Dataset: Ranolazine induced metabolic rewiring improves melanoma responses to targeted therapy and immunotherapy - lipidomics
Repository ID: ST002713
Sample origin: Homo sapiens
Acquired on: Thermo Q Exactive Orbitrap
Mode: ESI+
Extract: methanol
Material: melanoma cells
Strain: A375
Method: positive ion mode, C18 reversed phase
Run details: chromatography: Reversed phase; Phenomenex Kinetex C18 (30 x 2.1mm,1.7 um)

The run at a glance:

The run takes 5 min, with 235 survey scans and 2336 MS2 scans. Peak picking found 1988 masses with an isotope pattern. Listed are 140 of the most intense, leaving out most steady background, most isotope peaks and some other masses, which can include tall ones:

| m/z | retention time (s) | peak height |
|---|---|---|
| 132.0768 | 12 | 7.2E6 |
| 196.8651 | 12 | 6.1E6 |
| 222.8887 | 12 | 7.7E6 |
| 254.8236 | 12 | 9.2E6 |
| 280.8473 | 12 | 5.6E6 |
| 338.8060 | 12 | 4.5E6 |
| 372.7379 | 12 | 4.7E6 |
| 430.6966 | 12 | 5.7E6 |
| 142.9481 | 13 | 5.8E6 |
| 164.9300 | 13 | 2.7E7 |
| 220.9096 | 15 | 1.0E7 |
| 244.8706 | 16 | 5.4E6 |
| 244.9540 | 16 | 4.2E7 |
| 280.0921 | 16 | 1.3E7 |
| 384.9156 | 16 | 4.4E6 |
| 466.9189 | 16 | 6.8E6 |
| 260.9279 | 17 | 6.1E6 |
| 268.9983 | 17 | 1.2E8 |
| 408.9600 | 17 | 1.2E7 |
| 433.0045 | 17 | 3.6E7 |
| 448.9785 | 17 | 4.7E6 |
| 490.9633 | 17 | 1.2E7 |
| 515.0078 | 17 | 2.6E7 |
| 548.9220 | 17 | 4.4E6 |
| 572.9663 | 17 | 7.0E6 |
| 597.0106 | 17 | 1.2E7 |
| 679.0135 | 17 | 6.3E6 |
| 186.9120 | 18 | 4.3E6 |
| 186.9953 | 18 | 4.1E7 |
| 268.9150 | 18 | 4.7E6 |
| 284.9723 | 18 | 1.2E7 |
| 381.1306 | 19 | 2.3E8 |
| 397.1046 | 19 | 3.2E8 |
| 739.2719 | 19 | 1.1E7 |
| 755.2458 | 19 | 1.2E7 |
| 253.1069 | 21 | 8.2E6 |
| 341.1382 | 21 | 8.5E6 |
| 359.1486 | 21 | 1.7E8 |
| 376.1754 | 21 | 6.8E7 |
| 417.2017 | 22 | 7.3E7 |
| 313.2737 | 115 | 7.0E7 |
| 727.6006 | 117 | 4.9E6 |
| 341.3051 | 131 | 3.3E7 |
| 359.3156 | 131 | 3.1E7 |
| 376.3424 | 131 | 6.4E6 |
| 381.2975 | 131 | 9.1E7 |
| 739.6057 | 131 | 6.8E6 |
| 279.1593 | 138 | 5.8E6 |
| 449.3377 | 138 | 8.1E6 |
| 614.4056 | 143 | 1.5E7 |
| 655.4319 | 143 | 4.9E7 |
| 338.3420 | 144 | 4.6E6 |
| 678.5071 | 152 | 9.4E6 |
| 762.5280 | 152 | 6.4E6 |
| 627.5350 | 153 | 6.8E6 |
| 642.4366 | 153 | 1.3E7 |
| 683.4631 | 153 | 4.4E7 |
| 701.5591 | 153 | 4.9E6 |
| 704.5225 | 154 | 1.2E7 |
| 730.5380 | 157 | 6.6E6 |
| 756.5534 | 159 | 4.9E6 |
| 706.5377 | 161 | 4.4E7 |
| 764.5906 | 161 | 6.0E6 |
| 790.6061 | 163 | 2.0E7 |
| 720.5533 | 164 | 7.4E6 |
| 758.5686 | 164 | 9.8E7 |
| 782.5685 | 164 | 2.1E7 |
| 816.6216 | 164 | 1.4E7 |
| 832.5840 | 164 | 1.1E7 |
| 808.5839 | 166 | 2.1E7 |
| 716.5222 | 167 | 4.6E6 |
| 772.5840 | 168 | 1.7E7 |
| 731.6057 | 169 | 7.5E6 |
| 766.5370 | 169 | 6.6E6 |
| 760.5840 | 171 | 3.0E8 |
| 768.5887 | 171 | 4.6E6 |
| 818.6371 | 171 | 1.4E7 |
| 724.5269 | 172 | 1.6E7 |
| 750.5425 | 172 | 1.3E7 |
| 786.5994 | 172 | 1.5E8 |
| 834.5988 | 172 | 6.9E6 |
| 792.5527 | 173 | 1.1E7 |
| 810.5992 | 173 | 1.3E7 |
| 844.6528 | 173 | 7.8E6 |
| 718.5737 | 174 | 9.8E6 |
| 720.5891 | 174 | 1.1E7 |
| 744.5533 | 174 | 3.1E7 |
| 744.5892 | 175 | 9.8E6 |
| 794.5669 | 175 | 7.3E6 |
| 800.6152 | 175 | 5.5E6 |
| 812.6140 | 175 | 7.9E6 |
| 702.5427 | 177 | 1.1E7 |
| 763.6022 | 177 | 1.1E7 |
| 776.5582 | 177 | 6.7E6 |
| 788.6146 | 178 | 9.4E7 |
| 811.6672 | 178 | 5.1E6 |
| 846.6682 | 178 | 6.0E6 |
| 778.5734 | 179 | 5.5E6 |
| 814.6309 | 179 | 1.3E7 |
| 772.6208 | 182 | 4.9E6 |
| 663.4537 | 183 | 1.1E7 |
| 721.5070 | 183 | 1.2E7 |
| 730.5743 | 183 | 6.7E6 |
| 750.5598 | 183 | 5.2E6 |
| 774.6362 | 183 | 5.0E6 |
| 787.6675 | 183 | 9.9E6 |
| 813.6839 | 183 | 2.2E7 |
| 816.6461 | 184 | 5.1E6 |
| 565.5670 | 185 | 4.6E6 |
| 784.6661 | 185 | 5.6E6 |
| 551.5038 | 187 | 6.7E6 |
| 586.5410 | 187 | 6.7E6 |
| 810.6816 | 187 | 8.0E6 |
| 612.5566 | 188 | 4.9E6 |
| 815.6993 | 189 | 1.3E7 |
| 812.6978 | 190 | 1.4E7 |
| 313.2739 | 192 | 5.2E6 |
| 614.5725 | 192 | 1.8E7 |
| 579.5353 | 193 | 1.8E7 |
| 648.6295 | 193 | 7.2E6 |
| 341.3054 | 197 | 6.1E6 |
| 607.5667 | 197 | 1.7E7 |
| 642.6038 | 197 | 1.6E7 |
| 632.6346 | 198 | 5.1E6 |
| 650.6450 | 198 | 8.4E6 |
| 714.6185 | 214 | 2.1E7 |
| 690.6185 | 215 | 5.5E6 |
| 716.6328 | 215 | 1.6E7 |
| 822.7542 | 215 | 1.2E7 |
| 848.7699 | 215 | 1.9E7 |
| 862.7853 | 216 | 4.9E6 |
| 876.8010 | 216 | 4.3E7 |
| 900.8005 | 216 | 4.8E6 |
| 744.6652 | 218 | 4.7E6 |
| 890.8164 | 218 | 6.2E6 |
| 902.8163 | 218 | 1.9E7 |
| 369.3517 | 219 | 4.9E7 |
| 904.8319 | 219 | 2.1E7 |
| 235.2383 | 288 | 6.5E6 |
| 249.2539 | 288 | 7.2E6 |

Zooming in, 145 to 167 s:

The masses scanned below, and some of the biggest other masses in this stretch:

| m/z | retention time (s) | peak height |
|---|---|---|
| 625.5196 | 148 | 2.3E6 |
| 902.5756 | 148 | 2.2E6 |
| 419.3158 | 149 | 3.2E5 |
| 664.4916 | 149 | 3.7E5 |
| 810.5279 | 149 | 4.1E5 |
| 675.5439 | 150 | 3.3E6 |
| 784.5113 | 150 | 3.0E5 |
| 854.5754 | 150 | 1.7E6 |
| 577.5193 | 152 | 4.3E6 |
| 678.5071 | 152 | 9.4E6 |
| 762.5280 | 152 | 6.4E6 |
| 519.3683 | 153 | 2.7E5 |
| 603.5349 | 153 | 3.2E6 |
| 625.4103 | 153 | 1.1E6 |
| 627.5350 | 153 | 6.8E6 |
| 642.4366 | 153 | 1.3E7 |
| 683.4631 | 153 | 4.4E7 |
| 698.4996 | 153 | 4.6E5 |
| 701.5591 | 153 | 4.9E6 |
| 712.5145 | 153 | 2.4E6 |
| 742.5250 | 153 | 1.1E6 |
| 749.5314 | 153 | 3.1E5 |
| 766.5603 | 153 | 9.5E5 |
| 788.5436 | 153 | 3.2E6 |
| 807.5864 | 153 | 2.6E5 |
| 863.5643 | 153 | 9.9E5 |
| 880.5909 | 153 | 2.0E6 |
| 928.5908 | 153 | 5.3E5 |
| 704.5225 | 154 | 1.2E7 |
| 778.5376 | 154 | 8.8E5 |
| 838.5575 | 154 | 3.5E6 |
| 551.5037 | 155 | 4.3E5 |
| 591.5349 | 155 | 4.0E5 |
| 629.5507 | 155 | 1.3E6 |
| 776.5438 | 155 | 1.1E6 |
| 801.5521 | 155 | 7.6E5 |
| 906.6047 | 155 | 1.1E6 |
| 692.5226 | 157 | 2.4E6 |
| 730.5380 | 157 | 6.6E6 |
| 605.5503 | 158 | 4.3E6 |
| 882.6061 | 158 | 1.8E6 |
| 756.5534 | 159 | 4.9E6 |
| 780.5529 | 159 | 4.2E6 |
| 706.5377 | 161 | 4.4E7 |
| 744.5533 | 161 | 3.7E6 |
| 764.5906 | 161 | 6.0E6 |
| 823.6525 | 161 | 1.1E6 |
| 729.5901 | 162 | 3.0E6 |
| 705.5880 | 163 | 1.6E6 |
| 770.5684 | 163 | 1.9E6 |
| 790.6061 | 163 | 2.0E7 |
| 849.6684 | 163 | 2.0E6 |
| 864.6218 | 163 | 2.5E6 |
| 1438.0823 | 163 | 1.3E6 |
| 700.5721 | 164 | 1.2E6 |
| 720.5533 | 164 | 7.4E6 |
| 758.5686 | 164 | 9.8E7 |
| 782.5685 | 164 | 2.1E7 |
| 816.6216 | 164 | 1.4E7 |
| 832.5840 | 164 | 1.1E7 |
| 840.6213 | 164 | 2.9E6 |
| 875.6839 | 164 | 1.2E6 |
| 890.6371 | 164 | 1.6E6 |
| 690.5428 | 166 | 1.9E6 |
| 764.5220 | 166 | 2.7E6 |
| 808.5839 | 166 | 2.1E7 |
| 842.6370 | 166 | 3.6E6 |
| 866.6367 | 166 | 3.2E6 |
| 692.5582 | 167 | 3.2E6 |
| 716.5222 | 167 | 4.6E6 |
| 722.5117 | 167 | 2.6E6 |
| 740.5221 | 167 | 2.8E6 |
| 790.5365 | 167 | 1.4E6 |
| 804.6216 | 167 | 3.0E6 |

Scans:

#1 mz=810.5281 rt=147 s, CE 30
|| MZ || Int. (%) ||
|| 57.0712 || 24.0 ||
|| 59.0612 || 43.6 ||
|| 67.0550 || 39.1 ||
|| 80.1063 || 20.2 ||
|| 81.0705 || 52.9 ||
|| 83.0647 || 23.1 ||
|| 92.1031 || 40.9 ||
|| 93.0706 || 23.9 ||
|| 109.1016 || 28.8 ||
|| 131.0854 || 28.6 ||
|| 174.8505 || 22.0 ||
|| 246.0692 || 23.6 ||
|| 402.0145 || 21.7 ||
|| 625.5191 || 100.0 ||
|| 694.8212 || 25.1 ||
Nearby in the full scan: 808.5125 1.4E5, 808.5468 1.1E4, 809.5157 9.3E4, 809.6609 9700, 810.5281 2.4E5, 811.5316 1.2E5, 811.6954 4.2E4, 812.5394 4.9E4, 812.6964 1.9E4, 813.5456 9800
Level 3: PS 38:5 | C44H76NO10P | [M+H]+.
Peaks: 67.0550 = C5H7+; 81.0705 = C6H9+; 93.0706 = C7H9+; 109.1016 = C8H13+; 131.0854 = C10H11+

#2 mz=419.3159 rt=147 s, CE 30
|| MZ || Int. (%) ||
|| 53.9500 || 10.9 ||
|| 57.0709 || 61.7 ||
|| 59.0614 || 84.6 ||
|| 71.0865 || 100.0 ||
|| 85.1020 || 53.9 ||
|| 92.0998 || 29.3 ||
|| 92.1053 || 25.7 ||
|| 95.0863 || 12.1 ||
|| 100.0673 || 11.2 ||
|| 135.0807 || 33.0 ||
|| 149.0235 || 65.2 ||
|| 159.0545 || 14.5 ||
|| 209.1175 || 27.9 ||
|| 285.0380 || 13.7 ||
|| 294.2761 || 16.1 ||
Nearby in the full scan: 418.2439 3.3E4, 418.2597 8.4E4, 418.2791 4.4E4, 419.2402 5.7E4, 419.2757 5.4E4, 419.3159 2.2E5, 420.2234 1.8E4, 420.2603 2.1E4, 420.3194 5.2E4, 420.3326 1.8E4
Likely formula C26H42O4 ([M+H]+, ion C26H43O4+). Likely class: Benzene and substituted derivatives.
Peaks: 57.0709 = C4H9+; 71.0865 = C5H11+; 85.1020 = C6H13+; 95.0863 = C7H11+; 135.0807 = C9H11O+; 149.0235 = C8H5O3+; 209.1175 = C12H17O3+

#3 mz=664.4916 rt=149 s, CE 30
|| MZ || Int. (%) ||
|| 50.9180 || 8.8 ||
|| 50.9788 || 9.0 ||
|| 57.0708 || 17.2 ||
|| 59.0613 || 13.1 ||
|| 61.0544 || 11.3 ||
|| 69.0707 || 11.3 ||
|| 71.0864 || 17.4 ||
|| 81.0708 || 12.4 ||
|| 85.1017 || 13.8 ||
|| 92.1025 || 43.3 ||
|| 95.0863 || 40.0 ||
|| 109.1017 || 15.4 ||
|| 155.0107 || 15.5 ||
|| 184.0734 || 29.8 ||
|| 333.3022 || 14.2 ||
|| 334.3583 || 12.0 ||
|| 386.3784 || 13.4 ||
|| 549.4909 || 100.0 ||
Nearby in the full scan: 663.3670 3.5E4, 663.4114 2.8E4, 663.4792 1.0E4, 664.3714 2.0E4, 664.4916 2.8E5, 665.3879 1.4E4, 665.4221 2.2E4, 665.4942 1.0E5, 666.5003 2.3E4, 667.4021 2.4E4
Ion formula C35H71NO8P+; adduct and structure open. Likely class: Glycerophospholipids.
Peaks: 57.0708 = C4H9+; 69.0707 = C5H9+; 71.0864 = C5H11+; 81.0708 = C6H9+; 85.1017 = C6H13+; 95.0863 = C7H11+; 109.1017 = C8H13+; 155.0107 = C3H8O5P+; 184.0734 = C5H15NO4P+; 333.3022 = C19H41O4+

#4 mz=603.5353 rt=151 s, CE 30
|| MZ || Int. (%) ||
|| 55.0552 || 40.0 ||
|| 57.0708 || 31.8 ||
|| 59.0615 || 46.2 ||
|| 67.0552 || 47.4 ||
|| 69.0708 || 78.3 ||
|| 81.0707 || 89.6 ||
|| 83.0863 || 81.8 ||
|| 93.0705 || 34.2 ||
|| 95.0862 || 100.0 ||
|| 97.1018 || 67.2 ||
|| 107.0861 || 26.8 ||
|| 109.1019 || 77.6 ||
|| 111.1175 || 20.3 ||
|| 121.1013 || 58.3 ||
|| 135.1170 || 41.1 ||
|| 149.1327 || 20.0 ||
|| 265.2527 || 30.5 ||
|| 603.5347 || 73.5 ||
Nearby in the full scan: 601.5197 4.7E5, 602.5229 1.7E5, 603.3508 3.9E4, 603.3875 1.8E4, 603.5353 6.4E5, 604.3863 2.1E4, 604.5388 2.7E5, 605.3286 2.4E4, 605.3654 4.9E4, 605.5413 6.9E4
Ion formula C39H71O4+; adduct and structure open. Likely class: Glycerolipids.
Peaks: 55.0552 = C4H7+; 57.0708 = C4H9+; 67.0552 = C5H7+; 69.0708 = C5H9+; 81.0707 = C6H9+; 83.0863 = C6H11+; 93.0705 = C7H9+; 95.0862 = C7H11+; 97.1018 = C7H13+; 107.0861 = C8H11+; 109.1019 = C8H13+; 111.1175 = C8H15+; 121.1013 = C9H13+; 135.1170 = C10H15+; 149.1327 = C11H17+; 603.5347 = precursor

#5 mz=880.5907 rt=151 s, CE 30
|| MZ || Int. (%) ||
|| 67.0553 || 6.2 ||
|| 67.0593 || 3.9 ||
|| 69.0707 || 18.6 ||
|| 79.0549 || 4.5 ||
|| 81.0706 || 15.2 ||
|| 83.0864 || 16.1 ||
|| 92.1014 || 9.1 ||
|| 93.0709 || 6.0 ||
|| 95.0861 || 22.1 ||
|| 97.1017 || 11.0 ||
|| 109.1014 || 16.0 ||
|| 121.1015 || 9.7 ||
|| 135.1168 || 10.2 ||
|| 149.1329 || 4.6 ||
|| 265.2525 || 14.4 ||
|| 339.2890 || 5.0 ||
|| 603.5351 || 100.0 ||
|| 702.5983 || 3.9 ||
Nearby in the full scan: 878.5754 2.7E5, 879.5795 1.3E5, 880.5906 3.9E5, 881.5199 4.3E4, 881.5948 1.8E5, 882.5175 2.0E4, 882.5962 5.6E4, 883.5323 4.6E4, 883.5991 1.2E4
PI 36:2, C45H83O13P, [M+NH4]+; phosphatidylinositol by its class-specific fragments.
Peaks: 67.0553 = C5H7+; 69.0707 = C5H9+; 79.0549 = C6H7+; 81.0706 = C6H9+; 83.0864 = C6H11+; 93.0709 = C7H9+; 95.0861 = C7H11+; 97.1017 = C7H13+; 109.1014 = C8H13+; 121.1015 = C9H13+; 135.1168 = C10H15+; 149.1329 = C11H17+

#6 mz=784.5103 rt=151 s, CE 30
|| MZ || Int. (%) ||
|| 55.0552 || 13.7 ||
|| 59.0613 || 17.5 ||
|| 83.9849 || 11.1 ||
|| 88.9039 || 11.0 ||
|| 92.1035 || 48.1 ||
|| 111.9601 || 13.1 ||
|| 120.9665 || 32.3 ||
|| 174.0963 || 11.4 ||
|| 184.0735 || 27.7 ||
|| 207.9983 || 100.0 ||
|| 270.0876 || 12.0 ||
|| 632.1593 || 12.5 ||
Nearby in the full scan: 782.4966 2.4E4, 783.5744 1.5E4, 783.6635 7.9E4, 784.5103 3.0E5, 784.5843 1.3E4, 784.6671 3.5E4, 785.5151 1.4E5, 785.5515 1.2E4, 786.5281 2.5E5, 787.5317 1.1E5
Likely formula C40H76NO10P ([M+Na]+, ion C40H76NNaO10P+). Likely class: Glycerophospholipids.
Peaks: 55.0552 = C4H7+; 83.9849 = C3O3+•; 207.9983 = C3H8NNaO6P+; 270.0876 = C10H18NNaO4P+

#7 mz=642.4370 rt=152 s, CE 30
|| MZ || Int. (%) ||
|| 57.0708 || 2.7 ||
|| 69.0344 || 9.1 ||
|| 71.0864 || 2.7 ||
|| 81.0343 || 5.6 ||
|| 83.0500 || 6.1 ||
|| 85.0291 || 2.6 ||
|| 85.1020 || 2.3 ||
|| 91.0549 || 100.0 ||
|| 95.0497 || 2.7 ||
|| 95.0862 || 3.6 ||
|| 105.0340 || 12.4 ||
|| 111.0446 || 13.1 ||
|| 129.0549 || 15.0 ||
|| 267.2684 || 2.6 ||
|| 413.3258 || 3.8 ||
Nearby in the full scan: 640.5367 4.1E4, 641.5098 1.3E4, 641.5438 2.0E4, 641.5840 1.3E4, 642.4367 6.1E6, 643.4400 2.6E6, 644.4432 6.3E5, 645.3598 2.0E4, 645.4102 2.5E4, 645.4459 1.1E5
Likely formula C38H56O7 ([M+NH4]+, ion C38H60NO7+).
Peaks: 69.0344 = C4H5O+; 81.0343 = C5H5O+; 83.0500 = C5H7O+; 91.0549 = C7H7+; 105.0340 = C7H5O+; 111.0446 = C6H7O2+; 129.0549 = C6H9O3+
Structure candidates for C38H56O7 [M+NH4]+, most likely first: CCCCCCCCCCCCCCCCCC(=O)OCC(O)C1OC(c2ccccc2)OC2COC(c3ccccc3)OC21 (12%); CC(C)CCCCCCCCCCCCCCC(=O)OCC(O)C1OC(c2ccccc2)OC2COC(c3ccccc3)OC21 (4%); none of these (84%)

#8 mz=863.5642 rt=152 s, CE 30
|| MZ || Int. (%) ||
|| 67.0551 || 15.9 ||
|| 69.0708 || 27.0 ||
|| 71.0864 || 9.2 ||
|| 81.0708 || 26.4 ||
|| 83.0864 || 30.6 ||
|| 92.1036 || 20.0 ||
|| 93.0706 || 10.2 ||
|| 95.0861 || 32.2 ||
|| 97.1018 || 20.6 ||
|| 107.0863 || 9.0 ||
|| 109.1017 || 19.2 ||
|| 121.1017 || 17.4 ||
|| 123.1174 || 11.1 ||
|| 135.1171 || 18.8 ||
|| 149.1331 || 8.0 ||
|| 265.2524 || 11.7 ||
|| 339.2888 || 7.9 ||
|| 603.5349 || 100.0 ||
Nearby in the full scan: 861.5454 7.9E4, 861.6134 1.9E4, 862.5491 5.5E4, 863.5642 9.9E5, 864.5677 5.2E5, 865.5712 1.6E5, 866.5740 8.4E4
Comes out with scan 5, and the two masses fit one molecule, C45H83O13P, as [M+NH4]+ there and [M+H]+ here. That would make the ion C45H84O13P+.
Peaks: 67.0551 = C5H7+; 69.0708 = C5H9+; 71.0864 = C5H11+; 81.0708 = C6H9+; 83.0864 = C6H11+; 93.0706 = C7H9+; 95.0861 = C7H11+; 97.1018 = C7H13+; 107.0863 = C8H11+; 109.1017 = C8H13+; 121.1017 = C9H13+; 123.1174 = C9H15+; 135.1171 = C10H15+; 149.1331 = C11H17+

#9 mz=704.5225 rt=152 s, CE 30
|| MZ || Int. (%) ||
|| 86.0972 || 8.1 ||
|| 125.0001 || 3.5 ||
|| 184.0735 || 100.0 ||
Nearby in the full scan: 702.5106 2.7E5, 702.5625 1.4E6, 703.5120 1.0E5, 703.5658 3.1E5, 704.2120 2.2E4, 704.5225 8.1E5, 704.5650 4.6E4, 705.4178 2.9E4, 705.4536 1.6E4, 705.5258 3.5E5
PC 30:1, C38H74NO8P, [M+H]+; phosphatidylcholine by its class-specific fragments.
Peaks: 86.0972 = C5H12N+; 184.0735 = C5H15NO4P+

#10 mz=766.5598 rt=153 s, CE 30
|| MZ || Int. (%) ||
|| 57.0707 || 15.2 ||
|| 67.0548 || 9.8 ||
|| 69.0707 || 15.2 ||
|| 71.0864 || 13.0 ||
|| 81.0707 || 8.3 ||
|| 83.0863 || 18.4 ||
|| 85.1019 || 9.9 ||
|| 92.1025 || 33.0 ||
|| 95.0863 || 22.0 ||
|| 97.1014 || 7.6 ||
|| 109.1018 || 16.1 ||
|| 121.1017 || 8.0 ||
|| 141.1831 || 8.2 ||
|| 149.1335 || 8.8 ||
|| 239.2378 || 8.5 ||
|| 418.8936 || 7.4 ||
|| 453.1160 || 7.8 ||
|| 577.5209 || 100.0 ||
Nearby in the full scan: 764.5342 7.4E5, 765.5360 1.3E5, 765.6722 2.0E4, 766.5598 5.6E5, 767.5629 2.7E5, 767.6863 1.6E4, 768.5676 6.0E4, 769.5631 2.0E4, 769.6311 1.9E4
phosphatidylglycerol (or its isomer BMP); PG 34:1; C40H77O10P; [M+NH4]+.
Peaks: 57.0707 = C4H9+; 67.0548 = C5H7+; 69.0707 = C5H9+; 71.0864 = C5H11+; 81.0707 = C6H9+; 83.0863 = C6H11+; 85.1019 = C6H13+; 95.0863 = C7H11+; 97.1014 = C7H13+; 109.1018 = C8H13+; 121.1017 = C9H13+; 149.1335 = C11H17+; 239.2378 = C16H31O+; 577.5209 = C37H69O4+

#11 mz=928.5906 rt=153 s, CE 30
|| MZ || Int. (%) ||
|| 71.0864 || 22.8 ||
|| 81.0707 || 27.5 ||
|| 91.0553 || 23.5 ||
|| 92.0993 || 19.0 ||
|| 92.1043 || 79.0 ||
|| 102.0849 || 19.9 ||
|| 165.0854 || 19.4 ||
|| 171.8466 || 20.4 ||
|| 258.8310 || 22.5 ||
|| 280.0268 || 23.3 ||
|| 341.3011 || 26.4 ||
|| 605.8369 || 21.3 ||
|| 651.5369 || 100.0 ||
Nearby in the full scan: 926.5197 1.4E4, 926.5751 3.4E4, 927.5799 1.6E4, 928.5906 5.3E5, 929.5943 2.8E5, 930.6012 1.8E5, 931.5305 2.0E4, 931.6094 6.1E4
Ion formula probably C49H87NO13P+.

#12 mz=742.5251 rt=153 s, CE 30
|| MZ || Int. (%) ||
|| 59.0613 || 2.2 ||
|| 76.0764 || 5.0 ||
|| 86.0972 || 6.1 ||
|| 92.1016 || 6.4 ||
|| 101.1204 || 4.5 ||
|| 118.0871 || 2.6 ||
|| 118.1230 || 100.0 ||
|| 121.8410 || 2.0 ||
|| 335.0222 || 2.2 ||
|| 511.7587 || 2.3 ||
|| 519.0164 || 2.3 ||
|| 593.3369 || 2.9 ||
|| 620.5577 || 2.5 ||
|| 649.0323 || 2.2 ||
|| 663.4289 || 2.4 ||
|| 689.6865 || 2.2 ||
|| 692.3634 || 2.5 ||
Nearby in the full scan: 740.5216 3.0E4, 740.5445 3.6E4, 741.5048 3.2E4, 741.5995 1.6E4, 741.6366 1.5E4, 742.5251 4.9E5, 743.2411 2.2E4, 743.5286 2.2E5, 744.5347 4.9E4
Candidate ion formulas, none certain: C44H72NO8+ 0.60. The first would be C44H71NO8 as [M+H]+. Assuming C44H72NO8+: assigned ions: 118.1230 C6H16NO+, 86.0972 C5H12N+, 76.0764 C3H10NO+.

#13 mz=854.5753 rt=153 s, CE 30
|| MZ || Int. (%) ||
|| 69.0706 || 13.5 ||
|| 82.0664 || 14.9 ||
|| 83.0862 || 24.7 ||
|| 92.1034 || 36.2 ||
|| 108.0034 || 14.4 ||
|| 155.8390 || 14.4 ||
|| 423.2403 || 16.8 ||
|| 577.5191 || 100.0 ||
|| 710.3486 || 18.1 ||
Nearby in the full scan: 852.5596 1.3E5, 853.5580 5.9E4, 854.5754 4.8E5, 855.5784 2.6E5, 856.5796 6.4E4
Ion formula C43H85NO13P+; adduct and structure open. A better scan would help confirm this.

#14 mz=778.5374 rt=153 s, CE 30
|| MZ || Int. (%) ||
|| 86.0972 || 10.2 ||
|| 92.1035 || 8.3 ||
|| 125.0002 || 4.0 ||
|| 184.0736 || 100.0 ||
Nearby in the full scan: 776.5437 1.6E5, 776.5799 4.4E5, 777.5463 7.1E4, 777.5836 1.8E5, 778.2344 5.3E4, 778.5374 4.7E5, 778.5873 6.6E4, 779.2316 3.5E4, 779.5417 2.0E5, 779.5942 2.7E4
Likely formula C44H76NO8P ([M+H]+, ion C44H77NO8P+). Likely class: Glycerophospholipids.
Peaks: 86.0972 = C5H12N+; 125.0002 = C2H6O4P+; 184.0736 = C5H15NO4P+

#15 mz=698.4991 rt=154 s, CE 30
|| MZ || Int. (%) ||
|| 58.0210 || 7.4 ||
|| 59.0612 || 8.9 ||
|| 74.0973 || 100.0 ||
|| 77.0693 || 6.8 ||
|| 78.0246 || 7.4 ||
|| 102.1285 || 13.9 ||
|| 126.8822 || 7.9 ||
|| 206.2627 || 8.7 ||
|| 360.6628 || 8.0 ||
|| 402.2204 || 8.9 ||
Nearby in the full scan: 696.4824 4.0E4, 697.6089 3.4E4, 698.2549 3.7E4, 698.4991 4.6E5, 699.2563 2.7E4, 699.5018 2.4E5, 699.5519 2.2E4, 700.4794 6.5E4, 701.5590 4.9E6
Low-mass fragments fit 102.1285 C6H16N+, 74.0973 C4H12N+, 59.0612 C2H7N2+.

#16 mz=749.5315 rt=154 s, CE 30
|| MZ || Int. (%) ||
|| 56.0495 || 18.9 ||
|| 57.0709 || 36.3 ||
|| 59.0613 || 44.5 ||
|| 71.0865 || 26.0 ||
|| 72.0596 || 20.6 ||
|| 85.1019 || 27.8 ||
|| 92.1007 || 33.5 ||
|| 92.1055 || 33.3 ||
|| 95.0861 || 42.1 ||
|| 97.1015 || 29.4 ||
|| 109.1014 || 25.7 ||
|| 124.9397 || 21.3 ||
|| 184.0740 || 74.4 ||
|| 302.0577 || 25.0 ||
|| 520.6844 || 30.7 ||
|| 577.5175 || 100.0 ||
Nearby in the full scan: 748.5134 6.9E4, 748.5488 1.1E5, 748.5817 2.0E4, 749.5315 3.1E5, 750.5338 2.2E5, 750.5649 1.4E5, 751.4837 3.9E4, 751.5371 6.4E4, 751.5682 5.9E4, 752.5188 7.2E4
Comes out with scan 10, and the two masses fit one molecule, C40H77O10P, as [M+NH4]+ there and [M+H]+ here. From this scan alone: Low-mass fragments fit 109.1014 C8H13+, 97.1015 C7H13+, 95.0861 C7H11+, 85.1019 C6H13+, 71.0865 C5H11+, 59.0613 C2H7N2+, 56.0495 C3H6N+.

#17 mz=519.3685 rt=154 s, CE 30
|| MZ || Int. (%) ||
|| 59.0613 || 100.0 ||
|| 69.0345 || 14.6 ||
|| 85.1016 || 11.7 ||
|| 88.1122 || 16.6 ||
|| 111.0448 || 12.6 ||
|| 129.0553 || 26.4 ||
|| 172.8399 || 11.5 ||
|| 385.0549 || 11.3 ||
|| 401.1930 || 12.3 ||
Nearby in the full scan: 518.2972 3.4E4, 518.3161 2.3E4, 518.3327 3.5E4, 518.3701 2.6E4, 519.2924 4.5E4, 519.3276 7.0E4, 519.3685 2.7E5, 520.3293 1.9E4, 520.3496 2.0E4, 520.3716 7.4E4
Low-mass fragments fit 129.0553 C6H9O3+, 111.0448 C6H7O2+, 88.1122 C5H14N+, 85.1016 C6H13+, 69.0345 C4H5O+, 59.0613 C2H7N2+. Candidate ion formulas, none certain: C25H52N4O5P+ 0.25.

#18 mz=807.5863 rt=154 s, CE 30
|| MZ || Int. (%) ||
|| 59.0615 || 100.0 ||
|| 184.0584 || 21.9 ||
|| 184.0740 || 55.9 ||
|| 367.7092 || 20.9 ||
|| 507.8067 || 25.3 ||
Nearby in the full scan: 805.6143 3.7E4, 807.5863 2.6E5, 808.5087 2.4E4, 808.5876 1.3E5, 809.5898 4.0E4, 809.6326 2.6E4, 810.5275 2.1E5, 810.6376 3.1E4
Probably PC 34:2;O2, C42H80NO10P, as [M+NH4]+.
Peaks: 59.0615 = C2H7N2+; 184.0740 = C5H15NO4P+

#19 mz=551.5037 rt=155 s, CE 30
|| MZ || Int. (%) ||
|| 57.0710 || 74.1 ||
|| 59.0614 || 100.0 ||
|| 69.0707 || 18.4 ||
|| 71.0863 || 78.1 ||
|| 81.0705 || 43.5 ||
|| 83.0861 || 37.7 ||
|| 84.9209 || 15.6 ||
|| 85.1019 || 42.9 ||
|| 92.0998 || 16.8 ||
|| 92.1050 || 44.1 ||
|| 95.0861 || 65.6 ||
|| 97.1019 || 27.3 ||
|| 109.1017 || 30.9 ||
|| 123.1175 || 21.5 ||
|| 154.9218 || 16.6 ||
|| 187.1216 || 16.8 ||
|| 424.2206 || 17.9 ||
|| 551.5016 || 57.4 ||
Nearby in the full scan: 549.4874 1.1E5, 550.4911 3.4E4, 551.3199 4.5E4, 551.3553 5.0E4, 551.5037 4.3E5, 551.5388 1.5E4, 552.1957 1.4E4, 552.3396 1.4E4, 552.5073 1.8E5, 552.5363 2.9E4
Low-mass fragments fit 123.1175 C9H15+, 109.1017 C8H13+, 97.1019 C7H13+, 95.0861 C7H11+, 85.1019 C6H13+, 83.0861 C6H11+, 81.0705 C6H9+, 71.0863 C5H11+, 69.0707 C5H9+, 59.0614 C2H7N2+.

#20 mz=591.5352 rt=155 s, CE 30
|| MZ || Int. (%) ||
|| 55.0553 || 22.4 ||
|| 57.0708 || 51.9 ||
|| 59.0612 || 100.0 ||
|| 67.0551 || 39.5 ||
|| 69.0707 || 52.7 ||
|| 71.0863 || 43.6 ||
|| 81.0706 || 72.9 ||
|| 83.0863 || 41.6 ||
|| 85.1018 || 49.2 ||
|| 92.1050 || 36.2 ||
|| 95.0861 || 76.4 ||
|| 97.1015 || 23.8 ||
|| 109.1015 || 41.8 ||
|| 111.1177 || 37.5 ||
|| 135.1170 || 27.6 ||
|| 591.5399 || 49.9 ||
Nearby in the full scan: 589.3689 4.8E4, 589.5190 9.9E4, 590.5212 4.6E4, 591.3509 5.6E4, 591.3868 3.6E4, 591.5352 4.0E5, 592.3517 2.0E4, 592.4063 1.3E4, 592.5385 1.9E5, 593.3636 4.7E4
Low-mass fragments fit 135.1170 C10H15+, 111.1177 C8H15+, 109.1015 C8H13+, 97.1015 C7H13+, 95.0861 C7H11+, 85.1018 C6H13+, 83.0863 C6H11+, 81.0706 C6H9+, 71.0863 C5H11+, 69.0707 C5H9+, 67.0551 C5H7+, 59.0612 C2H7N2+, 57.0708 C4H9+.

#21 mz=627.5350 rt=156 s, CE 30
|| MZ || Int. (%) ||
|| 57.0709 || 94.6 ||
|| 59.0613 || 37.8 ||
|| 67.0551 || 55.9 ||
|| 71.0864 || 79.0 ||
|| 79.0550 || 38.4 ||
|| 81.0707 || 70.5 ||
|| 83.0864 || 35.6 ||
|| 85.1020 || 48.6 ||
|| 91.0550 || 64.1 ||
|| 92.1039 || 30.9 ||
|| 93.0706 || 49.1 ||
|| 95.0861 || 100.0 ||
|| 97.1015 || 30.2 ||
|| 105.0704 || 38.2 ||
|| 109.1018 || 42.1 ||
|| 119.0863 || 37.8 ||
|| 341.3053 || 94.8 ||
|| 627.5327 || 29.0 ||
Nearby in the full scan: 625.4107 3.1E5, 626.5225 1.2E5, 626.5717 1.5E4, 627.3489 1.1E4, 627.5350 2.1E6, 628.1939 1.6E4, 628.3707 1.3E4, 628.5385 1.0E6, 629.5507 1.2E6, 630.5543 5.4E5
Ion formula probably C41H71O4+.
Peaks: 57.0709 = C4H9+; 67.0551 = C5H7+; 71.0864 = C5H11+; 79.0550 = C6H7+; 81.0707 = C6H9+; 83.0864 = C6H11+; 85.1020 = C6H13+; 91.0550 = C7H7+; 93.0706 = C7H9+; 95.0861 = C7H11+; 97.1015 = C7H13+; 105.0704 = C8H9+; 109.1018 = C8H13+; 119.0863 = C9H11+; 627.5327 = precursor

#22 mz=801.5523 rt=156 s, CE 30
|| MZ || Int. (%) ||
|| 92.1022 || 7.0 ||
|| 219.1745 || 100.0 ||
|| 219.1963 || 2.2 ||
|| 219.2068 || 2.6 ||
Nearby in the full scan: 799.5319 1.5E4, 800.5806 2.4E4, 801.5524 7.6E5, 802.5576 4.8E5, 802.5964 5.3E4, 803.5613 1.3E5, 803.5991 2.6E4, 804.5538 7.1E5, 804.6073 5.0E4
[M+NH4]+ of C48H69N3O6, probably Irganox 3114, CC(C)(C)c1cc(Cn2c(=O)n(Cc3cc(C(C)(C)C)c(O)c(C(C)(C)C)c3)c(=O)n(Cc3cc(C(C)(C)C)c(O)c(C(C)(C)C)c3)c2=O)cc(C(C)(C)C)c1O. A better scan would help confirm this.
Peaks: 219.1745 = C13H21N3+•
Structure candidates for C48H69N3O6 [M+NH4]+, most likely first: Irganox 3114, CC(C)(C)c1cc(Cn2c(=O)n(Cc3cc(C(C)(C)C)c(O)c(C(C)(C)C)c3)c(=O)n(Cc3cc(C(C)(C)C)c(O)c(C(C)(C)C)c3)c2=O)cc(C(C)(C)C)c1O (76%); none of these (24%)

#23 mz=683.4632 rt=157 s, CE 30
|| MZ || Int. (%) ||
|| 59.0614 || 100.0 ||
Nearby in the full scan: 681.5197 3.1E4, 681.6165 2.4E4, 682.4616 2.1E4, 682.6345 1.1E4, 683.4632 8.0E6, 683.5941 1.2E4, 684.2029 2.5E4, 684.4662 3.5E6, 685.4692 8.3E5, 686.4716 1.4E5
Ion formula probably C40H63N2O7+. This ion alone may not settle the call.
Peaks: 59.0614 = C2H7N2+

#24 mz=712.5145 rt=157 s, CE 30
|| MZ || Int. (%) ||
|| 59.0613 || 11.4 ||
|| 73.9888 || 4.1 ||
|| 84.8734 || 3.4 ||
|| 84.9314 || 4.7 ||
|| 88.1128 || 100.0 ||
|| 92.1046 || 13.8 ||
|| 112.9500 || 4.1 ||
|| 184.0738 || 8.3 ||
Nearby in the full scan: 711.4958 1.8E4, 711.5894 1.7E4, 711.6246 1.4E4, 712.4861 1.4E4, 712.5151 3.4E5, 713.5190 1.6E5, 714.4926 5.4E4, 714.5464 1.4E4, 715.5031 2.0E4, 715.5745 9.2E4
Low-mass fragments fit 88.1128 C5H14N+, 59.0613 C2H7N2+.

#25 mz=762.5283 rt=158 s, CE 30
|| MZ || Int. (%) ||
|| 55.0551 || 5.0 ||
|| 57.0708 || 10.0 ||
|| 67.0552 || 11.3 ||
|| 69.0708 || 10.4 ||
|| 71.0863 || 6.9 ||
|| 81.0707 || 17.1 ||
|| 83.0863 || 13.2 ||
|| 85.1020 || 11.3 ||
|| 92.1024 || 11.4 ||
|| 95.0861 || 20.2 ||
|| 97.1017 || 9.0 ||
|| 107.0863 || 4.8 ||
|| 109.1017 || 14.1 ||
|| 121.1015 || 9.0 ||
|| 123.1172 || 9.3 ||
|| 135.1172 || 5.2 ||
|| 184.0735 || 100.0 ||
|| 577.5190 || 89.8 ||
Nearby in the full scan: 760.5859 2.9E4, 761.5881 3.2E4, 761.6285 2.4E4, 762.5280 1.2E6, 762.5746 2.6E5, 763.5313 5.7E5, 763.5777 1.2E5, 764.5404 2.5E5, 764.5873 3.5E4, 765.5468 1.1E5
Elutes with scan 6, and the two masses fit one molecule, C40H76NO10P, as [M+Na]+ there and [M+H]+ here. Lipid: PS 34:1 (C40H76NO10P, [M+H]+).
Peaks: 55.0551 = C4H7+; 57.0708 = C4H9+; 67.0552 = C5H7+; 69.0708 = C5H9+; 71.0863 = C5H11+; 81.0707 = C6H9+; 83.0863 = C6H11+; 85.1020 = C6H13+; 95.0861 = C7H11+; 97.1017 = C7H13+; 107.0863 = C8H11+; 109.1017 = C8H13+; 121.1015 = C9H13+; 123.1172 = C9H15+; 135.1172 = C10H15+

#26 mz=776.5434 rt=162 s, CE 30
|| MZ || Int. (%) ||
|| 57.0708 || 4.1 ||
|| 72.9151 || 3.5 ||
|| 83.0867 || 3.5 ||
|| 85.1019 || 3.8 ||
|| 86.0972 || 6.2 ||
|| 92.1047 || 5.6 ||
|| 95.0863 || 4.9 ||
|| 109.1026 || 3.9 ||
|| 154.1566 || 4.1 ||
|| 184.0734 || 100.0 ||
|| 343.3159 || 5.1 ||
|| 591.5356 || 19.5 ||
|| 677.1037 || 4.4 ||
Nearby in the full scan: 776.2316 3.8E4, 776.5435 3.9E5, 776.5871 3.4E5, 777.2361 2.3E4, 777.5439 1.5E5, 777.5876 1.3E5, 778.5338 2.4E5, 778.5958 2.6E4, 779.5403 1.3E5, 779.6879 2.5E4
Likely formula C41H78NO10P ([M+H]+, ion C41H79NO10P+). Likely class: Glycerophospholipids.
Peaks: 57.0708 = C4H9+; 86.0972 = C5H12N+; 95.0863 = C7H11+; 184.0734 = C5H15NO4P+; 591.5356 = C38H71O4+ loss of C3H8NO6P

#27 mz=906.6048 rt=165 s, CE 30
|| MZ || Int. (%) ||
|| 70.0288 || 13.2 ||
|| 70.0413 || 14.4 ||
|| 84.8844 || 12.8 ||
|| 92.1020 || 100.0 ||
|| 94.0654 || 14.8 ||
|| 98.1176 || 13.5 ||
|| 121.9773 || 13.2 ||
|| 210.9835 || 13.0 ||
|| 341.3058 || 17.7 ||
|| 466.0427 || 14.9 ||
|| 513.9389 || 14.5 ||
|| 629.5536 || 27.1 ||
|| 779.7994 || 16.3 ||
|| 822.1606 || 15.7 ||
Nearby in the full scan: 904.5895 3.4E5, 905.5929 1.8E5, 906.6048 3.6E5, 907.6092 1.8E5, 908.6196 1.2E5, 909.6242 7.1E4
Ion formula probably C47H89NO13P+. This ion alone may not settle the call. Much of the strong signal is not assigned to this ion.

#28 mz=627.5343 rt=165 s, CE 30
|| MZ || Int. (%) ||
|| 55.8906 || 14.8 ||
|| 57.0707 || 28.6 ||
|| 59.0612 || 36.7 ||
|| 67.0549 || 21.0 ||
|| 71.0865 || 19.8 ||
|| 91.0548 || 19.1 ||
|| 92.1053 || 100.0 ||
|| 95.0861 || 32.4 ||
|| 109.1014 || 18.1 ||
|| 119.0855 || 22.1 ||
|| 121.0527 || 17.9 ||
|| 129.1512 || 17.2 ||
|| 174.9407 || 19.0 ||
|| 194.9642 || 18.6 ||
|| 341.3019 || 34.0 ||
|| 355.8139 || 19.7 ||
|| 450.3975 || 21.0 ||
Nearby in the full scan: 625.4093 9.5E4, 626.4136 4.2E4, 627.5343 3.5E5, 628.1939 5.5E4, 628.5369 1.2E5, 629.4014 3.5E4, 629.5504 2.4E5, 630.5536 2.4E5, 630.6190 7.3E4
Ion formula probably C39H72NaO4+. This ion alone may not settle the call. Much of the strong signal is not assigned to this ion.

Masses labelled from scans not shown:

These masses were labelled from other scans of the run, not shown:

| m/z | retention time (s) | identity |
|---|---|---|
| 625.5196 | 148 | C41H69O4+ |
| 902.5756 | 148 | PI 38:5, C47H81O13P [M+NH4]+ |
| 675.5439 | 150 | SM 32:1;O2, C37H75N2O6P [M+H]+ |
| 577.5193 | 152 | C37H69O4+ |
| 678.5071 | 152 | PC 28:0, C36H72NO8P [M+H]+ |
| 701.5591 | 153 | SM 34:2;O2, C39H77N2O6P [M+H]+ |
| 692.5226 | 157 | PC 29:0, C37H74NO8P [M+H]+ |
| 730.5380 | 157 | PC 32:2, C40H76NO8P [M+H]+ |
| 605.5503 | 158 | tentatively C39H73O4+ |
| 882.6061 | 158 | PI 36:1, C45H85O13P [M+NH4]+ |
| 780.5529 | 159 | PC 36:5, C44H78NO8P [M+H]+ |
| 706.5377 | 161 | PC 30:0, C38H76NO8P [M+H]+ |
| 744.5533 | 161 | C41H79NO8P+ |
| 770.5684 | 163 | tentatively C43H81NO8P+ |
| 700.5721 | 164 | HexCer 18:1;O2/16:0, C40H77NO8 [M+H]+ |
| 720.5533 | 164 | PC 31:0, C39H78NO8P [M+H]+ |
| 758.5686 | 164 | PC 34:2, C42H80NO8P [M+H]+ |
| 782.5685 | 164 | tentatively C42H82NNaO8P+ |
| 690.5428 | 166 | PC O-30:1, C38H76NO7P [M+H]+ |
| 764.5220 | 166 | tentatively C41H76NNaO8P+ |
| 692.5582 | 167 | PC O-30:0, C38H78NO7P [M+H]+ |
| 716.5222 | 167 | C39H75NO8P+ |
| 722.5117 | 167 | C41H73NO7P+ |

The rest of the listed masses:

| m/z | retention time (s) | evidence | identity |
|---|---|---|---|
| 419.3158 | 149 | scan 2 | probably C26H42O4 [M+H]+ |
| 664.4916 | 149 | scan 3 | C35H71NO8P+ |
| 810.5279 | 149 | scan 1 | PS 38:5, C44H76NO10P [M+H]+ |
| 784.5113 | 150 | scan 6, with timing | probably [M+Na]+ of the molecule that gives 762.5280 (PS 34:1) |
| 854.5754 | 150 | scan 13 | probably C43H85NO13P+ |
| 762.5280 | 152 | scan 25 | PS 34:1, C40H76NO10P [M+H]+ |
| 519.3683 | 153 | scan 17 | unassigned |
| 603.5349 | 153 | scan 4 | C39H71O4+ |
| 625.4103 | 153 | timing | probably [M+H]+ of the molecule that gives 642.4366 (C38H56O7) |
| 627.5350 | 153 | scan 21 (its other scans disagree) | tentatively C41H71O4+ |
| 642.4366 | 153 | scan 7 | probably C38H56O7 [M+NH4]+ |
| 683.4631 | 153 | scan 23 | tentatively C40H63N2O7+ |
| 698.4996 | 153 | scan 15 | unassigned |
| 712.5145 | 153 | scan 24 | unassigned |
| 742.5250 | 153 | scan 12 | unassigned |
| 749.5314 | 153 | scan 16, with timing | probably [M+H]+ of the molecule that gives 766.5603 (PG 34:1 or its isomer BMP) |
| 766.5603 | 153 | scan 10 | PG 34:1 or its isomer BMP, C40H77O10P [M+NH4]+ |
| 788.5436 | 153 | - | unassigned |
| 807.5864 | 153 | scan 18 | likely PC 34:2;O2, C42H80NO10P [M+NH4]+ |
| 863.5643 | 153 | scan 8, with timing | probably [M+H]+ of the molecule that gives 880.5909 (PI 36:2) |
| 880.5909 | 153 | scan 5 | PI 36:2, C45H83O13P [M+NH4]+ |
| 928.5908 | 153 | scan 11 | tentatively C49H87NO13P+ |
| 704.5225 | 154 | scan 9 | PC 30:1, C38H74NO8P [M+H]+ |
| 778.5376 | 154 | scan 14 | probably C44H76NO8P [M+H]+ |
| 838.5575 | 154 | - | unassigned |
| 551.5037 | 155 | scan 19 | unassigned |
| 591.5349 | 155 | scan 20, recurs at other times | unassigned (perhaps background, or a peak's tail) |
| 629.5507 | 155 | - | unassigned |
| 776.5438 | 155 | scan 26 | probably C41H78NO10P [M+H]+ |
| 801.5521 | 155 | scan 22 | likely Irganox 3114, C48H69N3O6 [M+NH4]+, usually a lab contaminant |
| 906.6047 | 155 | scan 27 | tentatively C47H89NO13P+ (the spectrum may be mixed) |
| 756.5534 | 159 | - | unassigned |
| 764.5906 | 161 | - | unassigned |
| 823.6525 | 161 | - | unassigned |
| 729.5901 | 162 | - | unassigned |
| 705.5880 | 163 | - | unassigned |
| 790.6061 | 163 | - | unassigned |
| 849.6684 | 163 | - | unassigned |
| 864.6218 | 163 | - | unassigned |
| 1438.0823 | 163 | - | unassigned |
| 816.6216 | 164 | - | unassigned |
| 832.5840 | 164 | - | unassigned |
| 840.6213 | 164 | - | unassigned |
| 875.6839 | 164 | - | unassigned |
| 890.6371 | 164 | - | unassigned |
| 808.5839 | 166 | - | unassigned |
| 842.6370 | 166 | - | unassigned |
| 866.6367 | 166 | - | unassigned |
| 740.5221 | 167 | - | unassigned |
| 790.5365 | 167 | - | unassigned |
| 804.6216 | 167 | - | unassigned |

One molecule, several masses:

- At 152 s, 2 masses probably come from one molecule, PS 34:1 (C40H76NO10P): 762.5280 [M+H]+ and 784.5113 [M+Na]+.
- At 153 s, 2 masses probably come from one molecule, PI 36:2 (C45H83O13P): 880.5909 [M+NH4]+ and 863.5643 [M+H]+.
- At 153 s, 2 masses probably come from one molecule, PG 34:1 or its isomer BMP (C40H77O10P): 766.5603 [M+NH4]+ and 749.5314 [M+H]+.
- At 153 s, 2 masses probably come from one molecule, C38H56O7: 642.4366 [M+NH4]+ and 625.4103 [M+H]+.